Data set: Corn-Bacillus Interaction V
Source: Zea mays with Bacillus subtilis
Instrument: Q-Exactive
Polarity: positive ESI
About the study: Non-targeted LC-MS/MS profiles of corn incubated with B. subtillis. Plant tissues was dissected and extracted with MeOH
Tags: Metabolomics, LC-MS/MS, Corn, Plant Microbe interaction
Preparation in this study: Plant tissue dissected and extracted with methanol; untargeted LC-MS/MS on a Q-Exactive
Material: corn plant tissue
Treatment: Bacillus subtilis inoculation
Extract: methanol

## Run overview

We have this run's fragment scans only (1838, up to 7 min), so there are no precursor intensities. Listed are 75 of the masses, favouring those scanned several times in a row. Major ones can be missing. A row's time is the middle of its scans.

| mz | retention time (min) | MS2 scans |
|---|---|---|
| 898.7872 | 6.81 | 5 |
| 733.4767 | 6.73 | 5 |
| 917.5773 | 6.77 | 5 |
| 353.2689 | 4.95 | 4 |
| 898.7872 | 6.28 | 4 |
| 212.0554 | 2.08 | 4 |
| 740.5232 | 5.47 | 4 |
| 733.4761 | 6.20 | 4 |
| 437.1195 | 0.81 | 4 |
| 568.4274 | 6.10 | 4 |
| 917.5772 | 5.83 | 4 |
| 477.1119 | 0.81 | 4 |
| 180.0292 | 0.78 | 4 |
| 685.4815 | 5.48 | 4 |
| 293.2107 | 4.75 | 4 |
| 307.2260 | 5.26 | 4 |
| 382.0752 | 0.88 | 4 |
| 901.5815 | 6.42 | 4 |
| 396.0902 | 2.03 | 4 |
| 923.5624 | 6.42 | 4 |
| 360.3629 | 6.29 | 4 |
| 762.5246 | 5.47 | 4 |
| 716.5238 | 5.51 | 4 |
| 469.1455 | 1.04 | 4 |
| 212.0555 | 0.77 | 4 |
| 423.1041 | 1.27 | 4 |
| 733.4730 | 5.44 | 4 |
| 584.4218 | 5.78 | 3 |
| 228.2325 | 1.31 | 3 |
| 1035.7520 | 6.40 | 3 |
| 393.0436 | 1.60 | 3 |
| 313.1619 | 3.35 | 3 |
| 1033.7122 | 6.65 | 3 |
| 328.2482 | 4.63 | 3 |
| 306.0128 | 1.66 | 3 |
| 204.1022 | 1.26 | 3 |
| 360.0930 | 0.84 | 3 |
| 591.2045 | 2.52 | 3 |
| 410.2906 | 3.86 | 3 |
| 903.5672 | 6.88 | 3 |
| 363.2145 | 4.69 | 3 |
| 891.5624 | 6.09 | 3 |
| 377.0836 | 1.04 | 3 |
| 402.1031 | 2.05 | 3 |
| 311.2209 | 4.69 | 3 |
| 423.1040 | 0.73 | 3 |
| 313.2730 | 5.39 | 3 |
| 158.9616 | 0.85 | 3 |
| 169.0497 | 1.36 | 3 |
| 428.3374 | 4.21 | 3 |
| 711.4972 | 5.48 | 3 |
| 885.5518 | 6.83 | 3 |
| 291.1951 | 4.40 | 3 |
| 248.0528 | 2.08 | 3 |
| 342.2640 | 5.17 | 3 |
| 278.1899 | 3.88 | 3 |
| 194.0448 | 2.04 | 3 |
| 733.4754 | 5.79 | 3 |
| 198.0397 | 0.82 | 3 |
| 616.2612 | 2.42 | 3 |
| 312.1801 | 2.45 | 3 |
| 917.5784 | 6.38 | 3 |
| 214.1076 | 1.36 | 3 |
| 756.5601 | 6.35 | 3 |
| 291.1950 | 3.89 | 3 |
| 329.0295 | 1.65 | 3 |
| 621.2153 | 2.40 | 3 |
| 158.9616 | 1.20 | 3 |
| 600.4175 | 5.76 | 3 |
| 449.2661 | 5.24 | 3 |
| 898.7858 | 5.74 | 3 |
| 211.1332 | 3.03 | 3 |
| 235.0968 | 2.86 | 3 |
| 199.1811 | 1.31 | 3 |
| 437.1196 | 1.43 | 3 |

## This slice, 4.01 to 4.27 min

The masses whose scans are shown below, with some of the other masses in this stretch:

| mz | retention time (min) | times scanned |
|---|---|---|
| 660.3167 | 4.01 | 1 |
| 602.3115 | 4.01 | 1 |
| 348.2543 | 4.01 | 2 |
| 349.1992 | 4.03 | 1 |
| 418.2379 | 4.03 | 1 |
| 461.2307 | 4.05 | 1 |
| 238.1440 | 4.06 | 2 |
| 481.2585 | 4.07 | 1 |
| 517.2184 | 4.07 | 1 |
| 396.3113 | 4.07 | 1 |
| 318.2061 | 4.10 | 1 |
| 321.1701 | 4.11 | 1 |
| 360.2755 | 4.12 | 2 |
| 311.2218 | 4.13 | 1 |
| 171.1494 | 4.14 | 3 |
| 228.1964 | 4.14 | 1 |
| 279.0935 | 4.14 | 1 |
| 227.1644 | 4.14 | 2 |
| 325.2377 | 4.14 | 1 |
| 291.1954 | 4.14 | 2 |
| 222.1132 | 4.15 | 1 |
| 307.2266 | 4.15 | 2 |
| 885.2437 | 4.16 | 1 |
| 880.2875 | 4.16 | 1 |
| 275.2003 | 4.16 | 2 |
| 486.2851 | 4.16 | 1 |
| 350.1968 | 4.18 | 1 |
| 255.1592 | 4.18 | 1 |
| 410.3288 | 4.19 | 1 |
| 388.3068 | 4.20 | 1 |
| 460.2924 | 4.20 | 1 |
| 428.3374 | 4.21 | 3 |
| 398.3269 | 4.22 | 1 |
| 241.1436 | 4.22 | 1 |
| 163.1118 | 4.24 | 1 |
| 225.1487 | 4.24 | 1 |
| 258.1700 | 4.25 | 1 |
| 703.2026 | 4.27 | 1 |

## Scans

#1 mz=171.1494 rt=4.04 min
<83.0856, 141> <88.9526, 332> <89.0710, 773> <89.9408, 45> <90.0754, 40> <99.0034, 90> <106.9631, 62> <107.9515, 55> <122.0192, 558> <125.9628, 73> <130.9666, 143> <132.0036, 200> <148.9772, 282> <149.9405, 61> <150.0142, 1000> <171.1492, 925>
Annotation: Best ion formula, uncertain: C9H19N2O+. The call may need more than this one scan. Some main peaks are unassigned, so the spectrum may be mixed.

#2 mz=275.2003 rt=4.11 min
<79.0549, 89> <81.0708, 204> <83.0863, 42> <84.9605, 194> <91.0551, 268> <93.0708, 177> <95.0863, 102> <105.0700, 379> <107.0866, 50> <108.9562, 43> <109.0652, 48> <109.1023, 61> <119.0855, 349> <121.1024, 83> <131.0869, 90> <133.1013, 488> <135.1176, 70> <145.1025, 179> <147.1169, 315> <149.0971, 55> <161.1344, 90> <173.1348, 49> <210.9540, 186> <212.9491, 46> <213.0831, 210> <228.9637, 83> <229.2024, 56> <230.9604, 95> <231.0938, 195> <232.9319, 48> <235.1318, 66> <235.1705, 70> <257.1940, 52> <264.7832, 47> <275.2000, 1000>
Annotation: Ion formula C18H27O2+; adduct and structure open. A better scan would help confirm this. Confidence 0.98.
Peak assignments:
  275.2000 = C18H27O2+ precursor
  235.1705 = C15H23O2+ loss of C3H4
  149.0971 = C10H13O+ loss of C8H14O
  147.1169 = C11H15+ loss of C7H12O2
  135.1176 = C10H15+ loss of C8H12O2
  133.1013 = C10H13+ loss of C8H14O2
  119.0855 = C9H11+ loss of C9H16O2
  109.0652 = C7H9O+ loss of C11H18O
  105.0700 = C8H9+ loss of C10H18O2
  95.0863 = C7H11+ loss of C11H16O2
  93.0708 = C7H9+ loss of C11H18O2
  91.0551 = C7H7+ loss of C11H20O2
  83.0863 = C6H11+ loss of C12H16O2
  81.0708 = C6H9+ loss of C12H18O2
  79.0549 = C6H7+ loss of C12H20O2

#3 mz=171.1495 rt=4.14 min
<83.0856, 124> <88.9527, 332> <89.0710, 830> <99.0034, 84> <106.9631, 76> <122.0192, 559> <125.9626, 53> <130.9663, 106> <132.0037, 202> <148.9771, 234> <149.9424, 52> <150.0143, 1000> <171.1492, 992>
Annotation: Best ion formula, uncertain: C9H19N2O+. May be an in-source fragment. Some main peaks are unassigned, so the spectrum may be mixed.

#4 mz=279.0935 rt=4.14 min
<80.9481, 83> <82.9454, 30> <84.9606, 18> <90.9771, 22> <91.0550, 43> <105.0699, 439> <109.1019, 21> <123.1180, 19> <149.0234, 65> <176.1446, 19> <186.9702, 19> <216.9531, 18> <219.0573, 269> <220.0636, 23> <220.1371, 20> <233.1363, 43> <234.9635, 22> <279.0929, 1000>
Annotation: Best ion formula, uncertain: C18H16OP+. A better scan would help confirm this.

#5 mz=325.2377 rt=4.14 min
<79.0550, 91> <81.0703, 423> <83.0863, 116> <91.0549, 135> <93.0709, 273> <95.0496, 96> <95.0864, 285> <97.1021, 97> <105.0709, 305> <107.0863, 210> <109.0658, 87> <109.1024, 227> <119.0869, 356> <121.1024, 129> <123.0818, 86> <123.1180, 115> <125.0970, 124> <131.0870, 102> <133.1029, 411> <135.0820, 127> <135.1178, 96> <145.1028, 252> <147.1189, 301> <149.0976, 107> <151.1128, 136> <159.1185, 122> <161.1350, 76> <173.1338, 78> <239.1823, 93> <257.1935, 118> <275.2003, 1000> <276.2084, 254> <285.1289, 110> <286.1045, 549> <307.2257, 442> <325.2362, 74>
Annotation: Ion formula C19H33O4+; adduct and structure open. A better scan would help confirm this. Confidence 0.98.
Peak assignments:
  325.2362 = C19H33O4+ precursor
  307.2257 = C19H31O3+ loss of H2O
  276.2084 = C18H28O2+•
  275.2003 = C18H27O2+
  135.1178 = C10H15+ loss of C9H18O4
  125.0970 = C8H13O+
  107.0863 = C8H11+
  105.0709 = C8H9+
  97.1021 = C7H13+
  95.0864 = C7H11+
  95.0496 = C6H7O+
  93.0709 = C7H9+
  91.0549 = C7H7+
  83.0863 = C6H11+
  81.0703 = C6H9+
  79.0550 = C6H7+

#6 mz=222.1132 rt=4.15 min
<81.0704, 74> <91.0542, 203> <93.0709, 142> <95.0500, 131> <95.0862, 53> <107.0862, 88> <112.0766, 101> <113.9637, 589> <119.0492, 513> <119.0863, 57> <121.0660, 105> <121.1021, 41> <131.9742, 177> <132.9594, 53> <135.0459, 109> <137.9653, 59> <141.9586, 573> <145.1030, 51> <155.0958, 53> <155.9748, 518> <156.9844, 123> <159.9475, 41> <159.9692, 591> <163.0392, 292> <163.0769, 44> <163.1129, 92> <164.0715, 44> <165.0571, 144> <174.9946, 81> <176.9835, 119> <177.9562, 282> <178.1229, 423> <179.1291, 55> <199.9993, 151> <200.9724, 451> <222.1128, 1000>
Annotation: Best ion formula, uncertain: C12H16NO3+. A better scan would help confirm this. Some main peaks are unassigned, so the spectrum may be mixed.

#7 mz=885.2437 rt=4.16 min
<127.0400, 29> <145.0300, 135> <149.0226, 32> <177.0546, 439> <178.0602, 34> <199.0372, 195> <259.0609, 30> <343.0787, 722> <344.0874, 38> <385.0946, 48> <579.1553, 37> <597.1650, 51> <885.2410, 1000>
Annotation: Tentatively COc1cc(C=CC(=O)OCC2OC(COC(C)=O)(OC3OC(COC(C)=O)C(O)C(OC(C)=O)C3OC(C)=O)C(OC(=O)C=Cc3ccc(O)c(OC)c3)C2O)ccc1O or a related isomer (C40H46O21, [M+Na]+). Confidence 0.53. Likely class: Carboxylic acids and derivatives.
Peak assignments:
  885.2410 = C40H46NaO21+ precursor
  385.0946 = C11H22NaO13+
  343.0787 = C16H16NaO7+
  259.0609 = C14H11O5+
  199.0372 = C10H8NaO3+
  177.0546 = C10H9O3+
  149.0226 = C8H5O3+
  127.0400 = C6H7O3+

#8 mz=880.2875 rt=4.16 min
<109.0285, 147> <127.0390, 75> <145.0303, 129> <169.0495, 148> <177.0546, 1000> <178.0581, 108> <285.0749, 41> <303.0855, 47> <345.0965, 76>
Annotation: Appears at about the same time as scan 7, and the two masses fit one molecule, C40H46O21, as [M+Na]+ there and [M+NH4]+ here. Tentatively COc1cc(C=CC(=O)OCC2OC(COC(C)=O)(OC3OC(COC(C)=O)C(O)C(OC(C)=O)C3OC(C)=O)C(OC(=O)C=Cc3ccc(O)c(OC)c3)C2O)ccc1O or a related isomer (C40H46O21, [M+NH4]+). Confidence 0.53. Likely class: Carboxylic acids and derivatives.
Peak assignments:
  345.0965 = C18H17O7+
  303.0855 = C16H15O6+
  285.0749 = C16H13O5+
  177.0546 = C10H9O3+
  169.0495 = C8H9O4+
  127.0390 = C6H7O3+
  109.0285 = C6H5O2+

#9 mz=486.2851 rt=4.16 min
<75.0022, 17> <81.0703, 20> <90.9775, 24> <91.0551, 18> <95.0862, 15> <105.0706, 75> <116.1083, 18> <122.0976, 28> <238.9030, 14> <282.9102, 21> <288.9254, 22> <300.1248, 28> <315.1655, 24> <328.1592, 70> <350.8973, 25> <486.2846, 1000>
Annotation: Small ions: 105.0706 C8H9+, 95.0862 C7H11+, 81.0703 C6H9+.

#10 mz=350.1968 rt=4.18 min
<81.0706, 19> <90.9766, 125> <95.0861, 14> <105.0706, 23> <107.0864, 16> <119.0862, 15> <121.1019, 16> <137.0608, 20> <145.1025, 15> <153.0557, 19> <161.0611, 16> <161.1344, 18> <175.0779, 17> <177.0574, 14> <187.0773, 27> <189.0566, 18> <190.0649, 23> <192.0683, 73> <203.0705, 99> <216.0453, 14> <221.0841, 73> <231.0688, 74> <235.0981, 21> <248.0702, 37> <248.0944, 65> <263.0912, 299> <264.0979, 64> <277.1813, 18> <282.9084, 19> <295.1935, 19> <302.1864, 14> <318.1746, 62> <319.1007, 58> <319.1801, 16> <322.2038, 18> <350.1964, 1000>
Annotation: Small ions: 121.1019 C9H13+, 119.0862 C9H11+, 105.0706 C8H9+, 81.0706 C6H9+.

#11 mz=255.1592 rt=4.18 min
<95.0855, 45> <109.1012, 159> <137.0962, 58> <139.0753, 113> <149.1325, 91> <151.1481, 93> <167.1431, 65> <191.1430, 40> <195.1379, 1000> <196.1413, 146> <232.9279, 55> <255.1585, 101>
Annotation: Ion C14H23O4+, likely [M+H]+ of C14H22O4; structure open. Confidence 0.89.
Peak assignments:
  255.1585 = C14H23O4+ precursor
  195.1379 = C12H19O2+ loss of C2H4O2
  191.1430 = C13H19O+ loss of CH2O2 + H2O
  167.1431 = C11H19O+ loss of C3H4O3
  151.1481 = C11H19+ loss of C3H4O4
  149.1325 = C11H17+ loss of C3H6O4
  139.0753 = C8H11O2+ loss of C6H12O2
  137.0962 = C9H13O+ loss of C5H10O3
  109.1012 = C8H13+ loss of C6H10O4
  95.0855 = C7H11+ loss of C7H12O4

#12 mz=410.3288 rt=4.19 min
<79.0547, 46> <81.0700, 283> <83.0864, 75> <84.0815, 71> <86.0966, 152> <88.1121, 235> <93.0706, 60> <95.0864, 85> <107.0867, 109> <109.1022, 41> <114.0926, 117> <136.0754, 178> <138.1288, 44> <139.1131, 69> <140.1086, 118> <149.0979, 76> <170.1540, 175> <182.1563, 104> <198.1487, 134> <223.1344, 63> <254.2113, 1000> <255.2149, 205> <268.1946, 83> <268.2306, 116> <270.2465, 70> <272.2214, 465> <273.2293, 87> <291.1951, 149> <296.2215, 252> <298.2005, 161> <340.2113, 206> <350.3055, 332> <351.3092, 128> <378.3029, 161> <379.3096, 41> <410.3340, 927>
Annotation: Precursor loses CH4O to 378.3029. Small ions: 170.1540 C10H20NO+, 95.0864 C7H11+, 93.0706 C7H9+, 88.1121 C5H14N+, 86.0966 C5H12N+, 84.0815 C5H10N+, 83.0864 C6H11+, 81.0700 C6H9+.

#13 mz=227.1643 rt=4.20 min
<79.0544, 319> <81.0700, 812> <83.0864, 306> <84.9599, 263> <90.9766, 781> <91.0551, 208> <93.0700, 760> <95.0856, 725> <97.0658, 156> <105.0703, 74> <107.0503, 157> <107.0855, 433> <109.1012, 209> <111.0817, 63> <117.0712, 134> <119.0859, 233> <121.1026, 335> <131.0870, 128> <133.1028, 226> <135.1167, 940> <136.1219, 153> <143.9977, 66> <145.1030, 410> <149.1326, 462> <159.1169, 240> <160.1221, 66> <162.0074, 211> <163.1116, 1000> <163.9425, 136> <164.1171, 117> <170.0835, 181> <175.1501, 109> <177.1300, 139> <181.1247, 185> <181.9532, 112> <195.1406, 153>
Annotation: Ion C13H23O3+, likely [M+H]+ of C13H22O3; structure open. Confidence 0.78.
Peak assignments:
  163.1116 = C11H15O+
  159.1169 = C12H15+
  149.1326 = C11H17+ loss of C2H6O3
  135.1167 = C10H15+ loss of C3H8O3
  119.0859 = C9H11+
  109.1012 = C8H13+ loss of C5H10O3
  107.0855 = C8H11+ loss of C5H12O3
  105.0703 = C8H9+
  97.0658 = C6H9O+ loss of C7H14O2
  95.0856 = C7H11+ loss of C6H12O3
  93.0700 = C7H9+ loss of C6H14O3
  91.0551 = C7H7+
  83.0864 = C6H11+ loss of C7H12O3
  81.0700 = C6H9+ loss of C7H14O3
  79.0544 = C6H7+ loss of C7H16O3

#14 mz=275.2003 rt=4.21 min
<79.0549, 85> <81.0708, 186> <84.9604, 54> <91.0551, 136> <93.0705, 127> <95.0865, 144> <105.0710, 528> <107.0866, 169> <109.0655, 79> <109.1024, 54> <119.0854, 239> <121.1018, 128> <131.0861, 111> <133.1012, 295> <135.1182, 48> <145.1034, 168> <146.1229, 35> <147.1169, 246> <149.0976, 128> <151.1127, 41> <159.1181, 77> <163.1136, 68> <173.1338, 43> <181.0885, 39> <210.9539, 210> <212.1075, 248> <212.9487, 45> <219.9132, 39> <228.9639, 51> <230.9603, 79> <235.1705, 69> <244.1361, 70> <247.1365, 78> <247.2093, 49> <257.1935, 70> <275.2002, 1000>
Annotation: Ion formula C18H27O2+; adduct and structure open. A better scan would help confirm this.

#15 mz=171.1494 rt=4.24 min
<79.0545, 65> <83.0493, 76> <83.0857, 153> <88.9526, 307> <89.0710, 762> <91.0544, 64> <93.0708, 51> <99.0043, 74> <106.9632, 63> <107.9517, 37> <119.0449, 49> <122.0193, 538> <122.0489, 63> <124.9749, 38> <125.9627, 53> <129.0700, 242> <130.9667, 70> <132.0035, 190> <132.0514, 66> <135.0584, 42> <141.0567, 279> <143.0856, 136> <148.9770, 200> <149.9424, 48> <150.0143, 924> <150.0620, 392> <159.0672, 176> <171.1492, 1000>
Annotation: Best ion formula, uncertain: C9H19N2O+. The call may need more than this one scan. Some main peaks are unassigned, so the spectrum may be mixed.

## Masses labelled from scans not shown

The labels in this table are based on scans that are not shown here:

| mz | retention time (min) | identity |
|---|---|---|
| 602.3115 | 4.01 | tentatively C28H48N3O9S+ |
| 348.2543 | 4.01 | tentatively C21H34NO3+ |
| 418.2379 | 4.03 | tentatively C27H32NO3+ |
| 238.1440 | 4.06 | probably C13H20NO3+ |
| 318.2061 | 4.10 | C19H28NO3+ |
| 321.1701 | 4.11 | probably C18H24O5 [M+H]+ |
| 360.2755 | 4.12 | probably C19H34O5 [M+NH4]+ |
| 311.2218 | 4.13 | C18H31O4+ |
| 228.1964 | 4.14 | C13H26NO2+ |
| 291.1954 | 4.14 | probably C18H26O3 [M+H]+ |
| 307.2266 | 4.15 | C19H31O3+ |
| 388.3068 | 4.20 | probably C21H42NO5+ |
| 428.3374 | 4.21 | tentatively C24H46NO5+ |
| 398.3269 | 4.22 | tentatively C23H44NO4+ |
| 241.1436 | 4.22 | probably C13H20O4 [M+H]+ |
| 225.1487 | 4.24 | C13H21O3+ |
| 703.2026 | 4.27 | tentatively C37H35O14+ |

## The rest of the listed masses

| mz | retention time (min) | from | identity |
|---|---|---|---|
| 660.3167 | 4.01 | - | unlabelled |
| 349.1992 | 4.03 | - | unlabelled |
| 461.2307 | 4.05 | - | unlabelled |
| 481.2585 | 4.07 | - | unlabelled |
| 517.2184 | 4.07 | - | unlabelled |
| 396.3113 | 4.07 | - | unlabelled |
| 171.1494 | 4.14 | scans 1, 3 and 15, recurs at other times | tentatively C9H19N2O+ (the spectrum may be mixed) (perhaps background, or a peak's tail) |
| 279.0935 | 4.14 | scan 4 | tentatively C18H16OP+ |
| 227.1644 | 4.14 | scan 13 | probably C13H22O3 [M+H]+ |
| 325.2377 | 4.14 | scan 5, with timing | probably [M+H-H2O]+ of the molecule that gives 360.2755 (C19H34O5) |
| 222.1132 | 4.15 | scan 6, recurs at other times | tentatively C12H16NO3+ (the spectrum may be mixed) (perhaps background, or a peak's tail) |
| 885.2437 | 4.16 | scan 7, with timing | probably [M+Na]+ of the molecule that gives 880.2875 (C40H46O21) |
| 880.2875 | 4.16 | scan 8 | tentatively COc1cc(C=CC(=O)OCC2OC(COC(C)=O)(OC3OC(COC(C)=O)C(O)C(OC(C)=O)C3OC(C)=O)C(OC(=O)C=Cc3ccc(O)c(OC)c3)C2O)ccc1O or an isomer, C40H46O21 [M+NH4]+ |
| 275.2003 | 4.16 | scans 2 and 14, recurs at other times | probably C18H27O2+ (perhaps background, or a peak's tail) |
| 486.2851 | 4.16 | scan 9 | unlabelled |
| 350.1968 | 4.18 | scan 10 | unlabelled |
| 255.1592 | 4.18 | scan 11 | probably C14H22O4 [M+H]+ |
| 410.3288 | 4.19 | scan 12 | unlabelled |
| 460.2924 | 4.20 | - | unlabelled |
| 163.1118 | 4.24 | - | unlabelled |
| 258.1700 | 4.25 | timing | probably [M+NH4]+ of the molecule that gives 241.1436 (C13H20O4) |

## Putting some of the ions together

- At 4.12 min, 2 masses probably come from one molecule, C19H34O5: 360.2755 [M+NH4]+ and 325.2377 [M+H-H2O]+.
- At 4.16 min, 2 masses probably come from one molecule, tentatively COc1cc(C=CC(=O)OCC2OC(COC(C)=O)(OC3OC(COC(C)=O)C(O)C(OC(C)=O)C3OC(C)=O)C(OC(=O)C=Cc3ccc(O)c(OC)c3)C2O)ccc1O or an isomer (C40H46O21): 880.2875 [M+NH4]+ and 885.2437 [M+Na]+.
- At 4.22 min, 2 masses probably come from one molecule, C13H20O4: 241.1436 [M+H]+ and 258.1700 [M+NH4]+.